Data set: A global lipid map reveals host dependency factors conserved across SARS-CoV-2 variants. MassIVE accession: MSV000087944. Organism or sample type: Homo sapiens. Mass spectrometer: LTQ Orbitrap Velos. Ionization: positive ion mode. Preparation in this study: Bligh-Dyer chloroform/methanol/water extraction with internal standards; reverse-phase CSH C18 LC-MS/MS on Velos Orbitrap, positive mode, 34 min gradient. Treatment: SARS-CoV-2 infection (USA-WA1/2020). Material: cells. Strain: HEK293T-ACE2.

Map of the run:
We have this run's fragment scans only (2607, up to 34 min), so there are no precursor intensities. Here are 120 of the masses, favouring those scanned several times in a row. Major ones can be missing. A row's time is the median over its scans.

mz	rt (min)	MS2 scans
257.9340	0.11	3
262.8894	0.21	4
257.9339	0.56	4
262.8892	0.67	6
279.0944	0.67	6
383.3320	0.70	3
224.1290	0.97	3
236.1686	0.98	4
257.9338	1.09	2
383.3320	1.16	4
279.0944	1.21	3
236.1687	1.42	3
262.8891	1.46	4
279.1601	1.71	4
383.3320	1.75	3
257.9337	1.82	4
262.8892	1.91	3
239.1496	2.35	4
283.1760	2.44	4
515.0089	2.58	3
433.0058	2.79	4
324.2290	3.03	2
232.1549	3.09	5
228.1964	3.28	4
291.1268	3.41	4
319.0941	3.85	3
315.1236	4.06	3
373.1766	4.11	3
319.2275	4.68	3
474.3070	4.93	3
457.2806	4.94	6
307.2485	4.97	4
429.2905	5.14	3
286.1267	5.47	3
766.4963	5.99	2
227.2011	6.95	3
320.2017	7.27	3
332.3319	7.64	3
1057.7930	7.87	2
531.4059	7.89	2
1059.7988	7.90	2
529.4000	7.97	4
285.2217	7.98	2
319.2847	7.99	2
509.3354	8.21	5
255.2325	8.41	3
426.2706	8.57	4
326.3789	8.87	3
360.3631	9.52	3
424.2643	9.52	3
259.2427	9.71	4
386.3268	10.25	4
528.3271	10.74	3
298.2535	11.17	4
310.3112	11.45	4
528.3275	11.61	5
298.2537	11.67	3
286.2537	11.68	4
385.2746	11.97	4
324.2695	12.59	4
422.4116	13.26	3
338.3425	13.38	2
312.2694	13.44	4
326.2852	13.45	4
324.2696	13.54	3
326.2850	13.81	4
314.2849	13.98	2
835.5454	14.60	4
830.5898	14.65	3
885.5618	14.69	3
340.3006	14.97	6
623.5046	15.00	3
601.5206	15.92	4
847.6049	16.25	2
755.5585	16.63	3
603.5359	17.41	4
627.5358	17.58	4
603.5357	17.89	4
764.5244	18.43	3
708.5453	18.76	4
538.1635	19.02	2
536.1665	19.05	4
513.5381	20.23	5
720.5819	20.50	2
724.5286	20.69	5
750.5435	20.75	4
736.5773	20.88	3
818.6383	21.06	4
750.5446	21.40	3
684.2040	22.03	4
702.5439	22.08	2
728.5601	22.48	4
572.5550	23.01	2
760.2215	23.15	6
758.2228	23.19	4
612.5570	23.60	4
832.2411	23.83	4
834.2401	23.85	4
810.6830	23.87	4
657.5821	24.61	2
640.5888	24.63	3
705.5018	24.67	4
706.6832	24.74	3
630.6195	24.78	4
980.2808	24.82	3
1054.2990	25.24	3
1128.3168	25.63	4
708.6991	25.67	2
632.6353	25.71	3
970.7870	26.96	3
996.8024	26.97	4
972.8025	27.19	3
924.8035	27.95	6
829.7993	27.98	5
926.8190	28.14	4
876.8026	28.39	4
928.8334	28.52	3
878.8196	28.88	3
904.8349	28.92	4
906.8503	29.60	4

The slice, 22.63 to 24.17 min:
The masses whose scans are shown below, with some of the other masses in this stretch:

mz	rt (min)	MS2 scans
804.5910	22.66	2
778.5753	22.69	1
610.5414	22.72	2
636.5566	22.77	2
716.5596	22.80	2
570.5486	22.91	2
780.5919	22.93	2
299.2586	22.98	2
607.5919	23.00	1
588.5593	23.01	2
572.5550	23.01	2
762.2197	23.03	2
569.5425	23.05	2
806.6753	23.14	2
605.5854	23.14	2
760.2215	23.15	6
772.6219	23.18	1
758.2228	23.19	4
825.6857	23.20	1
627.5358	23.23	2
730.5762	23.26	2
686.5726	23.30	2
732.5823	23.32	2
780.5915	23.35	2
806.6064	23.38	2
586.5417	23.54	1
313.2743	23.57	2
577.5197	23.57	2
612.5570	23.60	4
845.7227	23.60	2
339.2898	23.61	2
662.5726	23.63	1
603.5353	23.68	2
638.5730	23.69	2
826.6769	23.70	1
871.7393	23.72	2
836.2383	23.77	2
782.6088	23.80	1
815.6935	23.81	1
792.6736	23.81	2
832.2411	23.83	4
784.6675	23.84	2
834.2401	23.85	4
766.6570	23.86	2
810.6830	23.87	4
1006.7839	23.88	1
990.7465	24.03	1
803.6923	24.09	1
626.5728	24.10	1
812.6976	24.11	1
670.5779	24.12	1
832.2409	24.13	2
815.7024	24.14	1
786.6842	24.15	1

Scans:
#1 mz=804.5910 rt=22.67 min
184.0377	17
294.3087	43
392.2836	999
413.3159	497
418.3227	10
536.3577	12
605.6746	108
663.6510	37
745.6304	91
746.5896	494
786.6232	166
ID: Best ion formula, uncertain: C47H83NO7P+. This scan alone may not settle the call.

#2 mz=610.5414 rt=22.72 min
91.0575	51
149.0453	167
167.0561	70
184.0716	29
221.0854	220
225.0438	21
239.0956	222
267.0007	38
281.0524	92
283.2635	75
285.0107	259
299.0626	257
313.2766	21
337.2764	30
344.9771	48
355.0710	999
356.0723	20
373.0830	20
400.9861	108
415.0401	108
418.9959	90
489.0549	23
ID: Likely siloxane background ion. (p = 0.95)

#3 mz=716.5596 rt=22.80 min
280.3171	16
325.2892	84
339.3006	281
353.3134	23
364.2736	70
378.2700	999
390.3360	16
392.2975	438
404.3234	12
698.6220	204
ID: Best ion formula, uncertain: C40H79NO7P+. (p = 0.82). Likely class: Glycerophospholipids.
Fragment ions:
  325.2892 C24H37+

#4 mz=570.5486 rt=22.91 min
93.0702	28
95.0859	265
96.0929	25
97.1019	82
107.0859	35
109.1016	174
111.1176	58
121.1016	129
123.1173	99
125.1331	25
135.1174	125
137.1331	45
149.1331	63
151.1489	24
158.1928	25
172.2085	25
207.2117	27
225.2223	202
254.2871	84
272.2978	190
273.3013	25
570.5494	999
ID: Best ion formula, uncertain: C35H72NO4+. This scan alone may not settle the call. (p = 0.62).
Fragment ions:
  570.5494 C35H72NO4+ precursor
  225.2223 C15H29O+
  207.2117 C15H27+
  151.1489 C11H19+
  149.1331 C11H17+
  137.1331 C10H17+
  135.1174 C10H15+
  125.1331 C9H17+
  123.1173 C9H15+
  121.1016 C9H13+
  111.1176 C8H15+
  109.1016 C8H13+
  107.0859 C8H11+
  97.1019 C7H13+
  95.0859 C7H11+
  93.0702 C7H9+

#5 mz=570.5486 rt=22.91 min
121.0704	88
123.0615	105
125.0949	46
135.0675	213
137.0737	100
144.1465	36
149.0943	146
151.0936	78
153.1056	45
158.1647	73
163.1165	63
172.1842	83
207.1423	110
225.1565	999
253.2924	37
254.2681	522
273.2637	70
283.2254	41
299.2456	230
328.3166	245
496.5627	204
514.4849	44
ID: Best ion formula, uncertain: C35H72NO4+. This scan alone may not settle the call. Some main peaks are unassigned, so the spectrum may be mixed.

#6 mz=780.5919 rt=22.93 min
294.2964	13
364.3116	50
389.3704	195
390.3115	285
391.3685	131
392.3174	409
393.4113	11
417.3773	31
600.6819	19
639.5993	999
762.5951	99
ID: Best ion formula, uncertain: C45H83NO7P+. (p = 0.66).
Fragment ions:
  392.3174 C24H42NO3+

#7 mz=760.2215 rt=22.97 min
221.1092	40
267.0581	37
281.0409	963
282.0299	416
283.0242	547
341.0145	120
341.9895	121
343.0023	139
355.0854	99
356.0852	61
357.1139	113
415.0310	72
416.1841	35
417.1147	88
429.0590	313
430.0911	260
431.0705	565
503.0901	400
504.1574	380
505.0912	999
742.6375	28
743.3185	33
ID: Likely siloxane background ion. This scan alone may not settle the call. (p = 0.93)

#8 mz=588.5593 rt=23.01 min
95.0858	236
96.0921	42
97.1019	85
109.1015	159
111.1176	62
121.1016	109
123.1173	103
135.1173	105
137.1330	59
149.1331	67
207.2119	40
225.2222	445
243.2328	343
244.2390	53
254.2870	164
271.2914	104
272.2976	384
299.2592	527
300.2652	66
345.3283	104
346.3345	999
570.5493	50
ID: Fragments with one fitting formula: 149.1331 C11H17+, 137.1330 C10H17+, 135.1173 C10H15+, 123.1173 C9H15+, 121.1016 C9H13+, 111.1176 C8H15+, 109.1015 C8H13+, 97.1019 C7H13+, 95.0858 C7H11+.

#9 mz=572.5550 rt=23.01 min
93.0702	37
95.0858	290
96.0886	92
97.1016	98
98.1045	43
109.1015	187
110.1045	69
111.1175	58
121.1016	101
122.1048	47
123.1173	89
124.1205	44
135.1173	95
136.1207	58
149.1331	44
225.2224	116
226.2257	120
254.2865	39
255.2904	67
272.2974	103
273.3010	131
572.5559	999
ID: Fragments with one fitting formula: 149.1331 C11H17+, 135.1173 C10H15+, 123.1173 C9H15+, 121.1016 C9H13+, 111.1175 C8H15+, 109.1015 C8H13+, 97.1016 C7H13+, 95.0858 C7H11+, 93.0702 C7H9+.

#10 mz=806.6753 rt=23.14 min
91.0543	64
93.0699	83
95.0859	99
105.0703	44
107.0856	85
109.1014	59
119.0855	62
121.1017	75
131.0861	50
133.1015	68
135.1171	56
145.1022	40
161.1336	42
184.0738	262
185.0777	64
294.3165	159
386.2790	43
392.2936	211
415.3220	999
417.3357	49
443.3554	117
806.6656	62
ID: Fragments with one fitting formula: 135.1171 C10H15+, 133.1015 C10H13+, 131.0861 C10H11+, 121.1017 C9H13+, 119.0855 C9H11+, 109.1014 C8H13+, 107.0856 C8H11+, 95.0859 C7H11+, 93.0699 C7H9+, 91.0543 C7H7+.

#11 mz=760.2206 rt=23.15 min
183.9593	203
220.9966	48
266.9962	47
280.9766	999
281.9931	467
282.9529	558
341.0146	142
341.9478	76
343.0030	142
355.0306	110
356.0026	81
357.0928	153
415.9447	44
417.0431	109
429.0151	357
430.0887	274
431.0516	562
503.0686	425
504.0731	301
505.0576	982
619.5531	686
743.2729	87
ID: Likely siloxane background ion. This scan alone may not settle the call. (p = 0.93)

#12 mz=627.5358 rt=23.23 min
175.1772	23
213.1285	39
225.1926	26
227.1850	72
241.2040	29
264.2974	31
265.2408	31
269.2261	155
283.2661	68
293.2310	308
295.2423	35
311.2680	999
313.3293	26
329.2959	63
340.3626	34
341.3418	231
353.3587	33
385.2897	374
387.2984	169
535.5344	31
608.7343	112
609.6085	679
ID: Best ion formula, uncertain: C41H71O4+. Some main peaks are unassigned, so the spectrum may be mixed.

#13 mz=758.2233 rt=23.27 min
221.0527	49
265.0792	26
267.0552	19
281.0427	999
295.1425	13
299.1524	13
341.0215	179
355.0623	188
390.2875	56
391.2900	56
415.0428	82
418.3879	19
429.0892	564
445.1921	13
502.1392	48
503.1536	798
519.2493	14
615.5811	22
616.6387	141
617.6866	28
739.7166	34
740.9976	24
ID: Likely siloxane background ion. This scan alone may not settle the call. (p = 0.93)

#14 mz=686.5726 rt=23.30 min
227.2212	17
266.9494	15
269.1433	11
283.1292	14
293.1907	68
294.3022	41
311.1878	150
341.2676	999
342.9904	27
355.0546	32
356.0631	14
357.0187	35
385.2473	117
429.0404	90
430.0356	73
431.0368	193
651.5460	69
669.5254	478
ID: Ion formula C43H76NO5+; adduct and structure open. This scan alone may not settle the call.

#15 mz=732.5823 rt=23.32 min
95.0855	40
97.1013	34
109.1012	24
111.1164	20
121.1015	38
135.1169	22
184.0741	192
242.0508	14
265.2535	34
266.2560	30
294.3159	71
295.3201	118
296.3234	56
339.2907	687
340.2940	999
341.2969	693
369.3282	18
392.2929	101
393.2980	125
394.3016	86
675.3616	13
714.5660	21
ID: Best ion formula, uncertain: C41H81NO7P+. What was isolated is the M+2 isotope of that ion. (p = 0.76)

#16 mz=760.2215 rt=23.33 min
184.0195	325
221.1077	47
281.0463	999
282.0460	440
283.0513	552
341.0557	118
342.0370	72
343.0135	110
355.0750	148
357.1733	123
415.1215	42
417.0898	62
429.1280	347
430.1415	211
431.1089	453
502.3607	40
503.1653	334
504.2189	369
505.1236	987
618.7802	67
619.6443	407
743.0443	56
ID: Likely siloxane background ion. This scan alone may not settle the call. (p = 0.93)

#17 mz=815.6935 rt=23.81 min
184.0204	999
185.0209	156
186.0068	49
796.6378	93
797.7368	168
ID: Best ion formula, uncertain: C47H94N2O6P+. What was isolated is the M+2 isotope of that ion.

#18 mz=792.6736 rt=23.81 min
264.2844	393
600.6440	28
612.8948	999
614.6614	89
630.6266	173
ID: Best ion formula, uncertain: C48H90NO7+. Some main peaks are unassigned, so the spectrum may be mixed.

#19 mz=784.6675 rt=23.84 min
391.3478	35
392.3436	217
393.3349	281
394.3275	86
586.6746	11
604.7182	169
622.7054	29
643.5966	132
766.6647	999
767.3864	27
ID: Best ion formula, uncertain: C46H90NO8+.

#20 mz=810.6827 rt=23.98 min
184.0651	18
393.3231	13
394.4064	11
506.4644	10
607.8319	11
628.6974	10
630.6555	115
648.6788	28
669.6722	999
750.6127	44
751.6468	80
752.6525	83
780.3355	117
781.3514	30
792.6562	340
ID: Best ion formula, uncertain: C48H92NO8+. This scan alone may not settle the call.

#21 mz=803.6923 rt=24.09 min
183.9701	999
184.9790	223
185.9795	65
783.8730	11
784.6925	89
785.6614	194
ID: Best ion formula, uncertain: C46H94N2O6P+. What was isolated is the M+2 isotope of that ion.

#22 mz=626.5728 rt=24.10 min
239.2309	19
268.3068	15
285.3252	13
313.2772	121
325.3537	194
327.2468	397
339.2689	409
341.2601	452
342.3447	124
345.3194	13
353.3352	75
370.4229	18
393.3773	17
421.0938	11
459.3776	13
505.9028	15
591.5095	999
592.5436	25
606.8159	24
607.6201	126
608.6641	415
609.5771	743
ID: Best ion formula, uncertain: C38H76NO5+. This scan alone may not settle the call. Some main peaks are unassigned, so the spectrum may be mixed.

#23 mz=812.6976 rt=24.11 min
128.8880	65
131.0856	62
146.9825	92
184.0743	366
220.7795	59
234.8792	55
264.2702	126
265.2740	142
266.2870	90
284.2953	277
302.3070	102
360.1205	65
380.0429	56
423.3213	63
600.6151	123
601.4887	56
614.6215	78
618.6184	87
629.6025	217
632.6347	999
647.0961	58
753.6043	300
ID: Neutral losses: C6H12O6 to 632.6347. Fragments with one fitting formula: 131.0856 C10H11+.

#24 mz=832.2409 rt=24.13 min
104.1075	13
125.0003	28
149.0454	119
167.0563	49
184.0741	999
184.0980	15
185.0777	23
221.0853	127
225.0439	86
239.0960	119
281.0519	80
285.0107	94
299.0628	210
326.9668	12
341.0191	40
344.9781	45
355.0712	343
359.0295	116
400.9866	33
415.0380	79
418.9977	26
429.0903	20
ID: Likely siloxane background ion. (p = 0.95)

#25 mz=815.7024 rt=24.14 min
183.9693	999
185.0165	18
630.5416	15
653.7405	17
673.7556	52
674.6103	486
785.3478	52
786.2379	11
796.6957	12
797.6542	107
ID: Best ion formula, uncertain: C47H96N2O6P+. Some main peaks are unassigned, so the spectrum may be mixed.

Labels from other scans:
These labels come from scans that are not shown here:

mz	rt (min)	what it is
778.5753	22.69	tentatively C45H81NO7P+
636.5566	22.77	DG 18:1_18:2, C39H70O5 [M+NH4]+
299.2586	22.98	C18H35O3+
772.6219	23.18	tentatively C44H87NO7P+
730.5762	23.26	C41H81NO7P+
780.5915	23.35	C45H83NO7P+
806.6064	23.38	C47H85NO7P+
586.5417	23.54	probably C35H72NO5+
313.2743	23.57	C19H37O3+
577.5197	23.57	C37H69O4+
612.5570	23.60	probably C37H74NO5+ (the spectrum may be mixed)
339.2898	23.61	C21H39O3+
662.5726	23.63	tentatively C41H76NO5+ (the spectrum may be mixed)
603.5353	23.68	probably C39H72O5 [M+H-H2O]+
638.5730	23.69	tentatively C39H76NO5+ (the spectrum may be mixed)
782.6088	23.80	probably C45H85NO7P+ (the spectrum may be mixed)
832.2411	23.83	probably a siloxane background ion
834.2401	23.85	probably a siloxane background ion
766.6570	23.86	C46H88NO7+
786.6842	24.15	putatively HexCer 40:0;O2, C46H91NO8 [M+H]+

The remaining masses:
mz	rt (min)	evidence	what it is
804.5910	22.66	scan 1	tentatively C47H83NO7P+
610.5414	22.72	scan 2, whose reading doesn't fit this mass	not assigned
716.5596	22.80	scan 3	tentatively C40H79NO7P+
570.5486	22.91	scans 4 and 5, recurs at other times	tentatively C35H72NO4+ (perhaps background, or a peak's tail)
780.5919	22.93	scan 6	tentatively C45H83NO7P+
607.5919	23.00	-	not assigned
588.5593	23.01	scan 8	not assigned
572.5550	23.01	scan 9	not assigned
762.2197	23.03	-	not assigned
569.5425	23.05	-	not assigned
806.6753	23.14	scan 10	not assigned
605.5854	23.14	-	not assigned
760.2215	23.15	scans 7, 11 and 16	probably a siloxane background ion
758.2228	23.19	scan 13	probably a siloxane background ion
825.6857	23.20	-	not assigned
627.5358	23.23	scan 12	tentatively C41H71O4+ (the spectrum may be mixed)
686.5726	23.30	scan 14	probably C43H76NO5+
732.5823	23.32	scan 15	perhaps an isotope peak of C41H81NO7P+
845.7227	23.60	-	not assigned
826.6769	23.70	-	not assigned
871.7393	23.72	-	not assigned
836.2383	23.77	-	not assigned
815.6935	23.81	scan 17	perhaps an isotope peak of C47H94N2O6P+
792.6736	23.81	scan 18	tentatively C48H90NO7+ (the spectrum may be mixed)
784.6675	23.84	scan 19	tentatively C46H90NO8+
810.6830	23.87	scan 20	tentatively C48H92NO8+
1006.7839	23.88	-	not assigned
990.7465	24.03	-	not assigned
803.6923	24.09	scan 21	perhaps an isotope peak of C46H94N2O6P+
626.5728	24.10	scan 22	tentatively C38H76NO5+ (the spectrum may be mixed)
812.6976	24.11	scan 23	not assigned
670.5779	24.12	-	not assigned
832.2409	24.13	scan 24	probably a siloxane background ion
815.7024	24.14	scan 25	tentatively C47H96N2O6P+ (the spectrum may be mixed)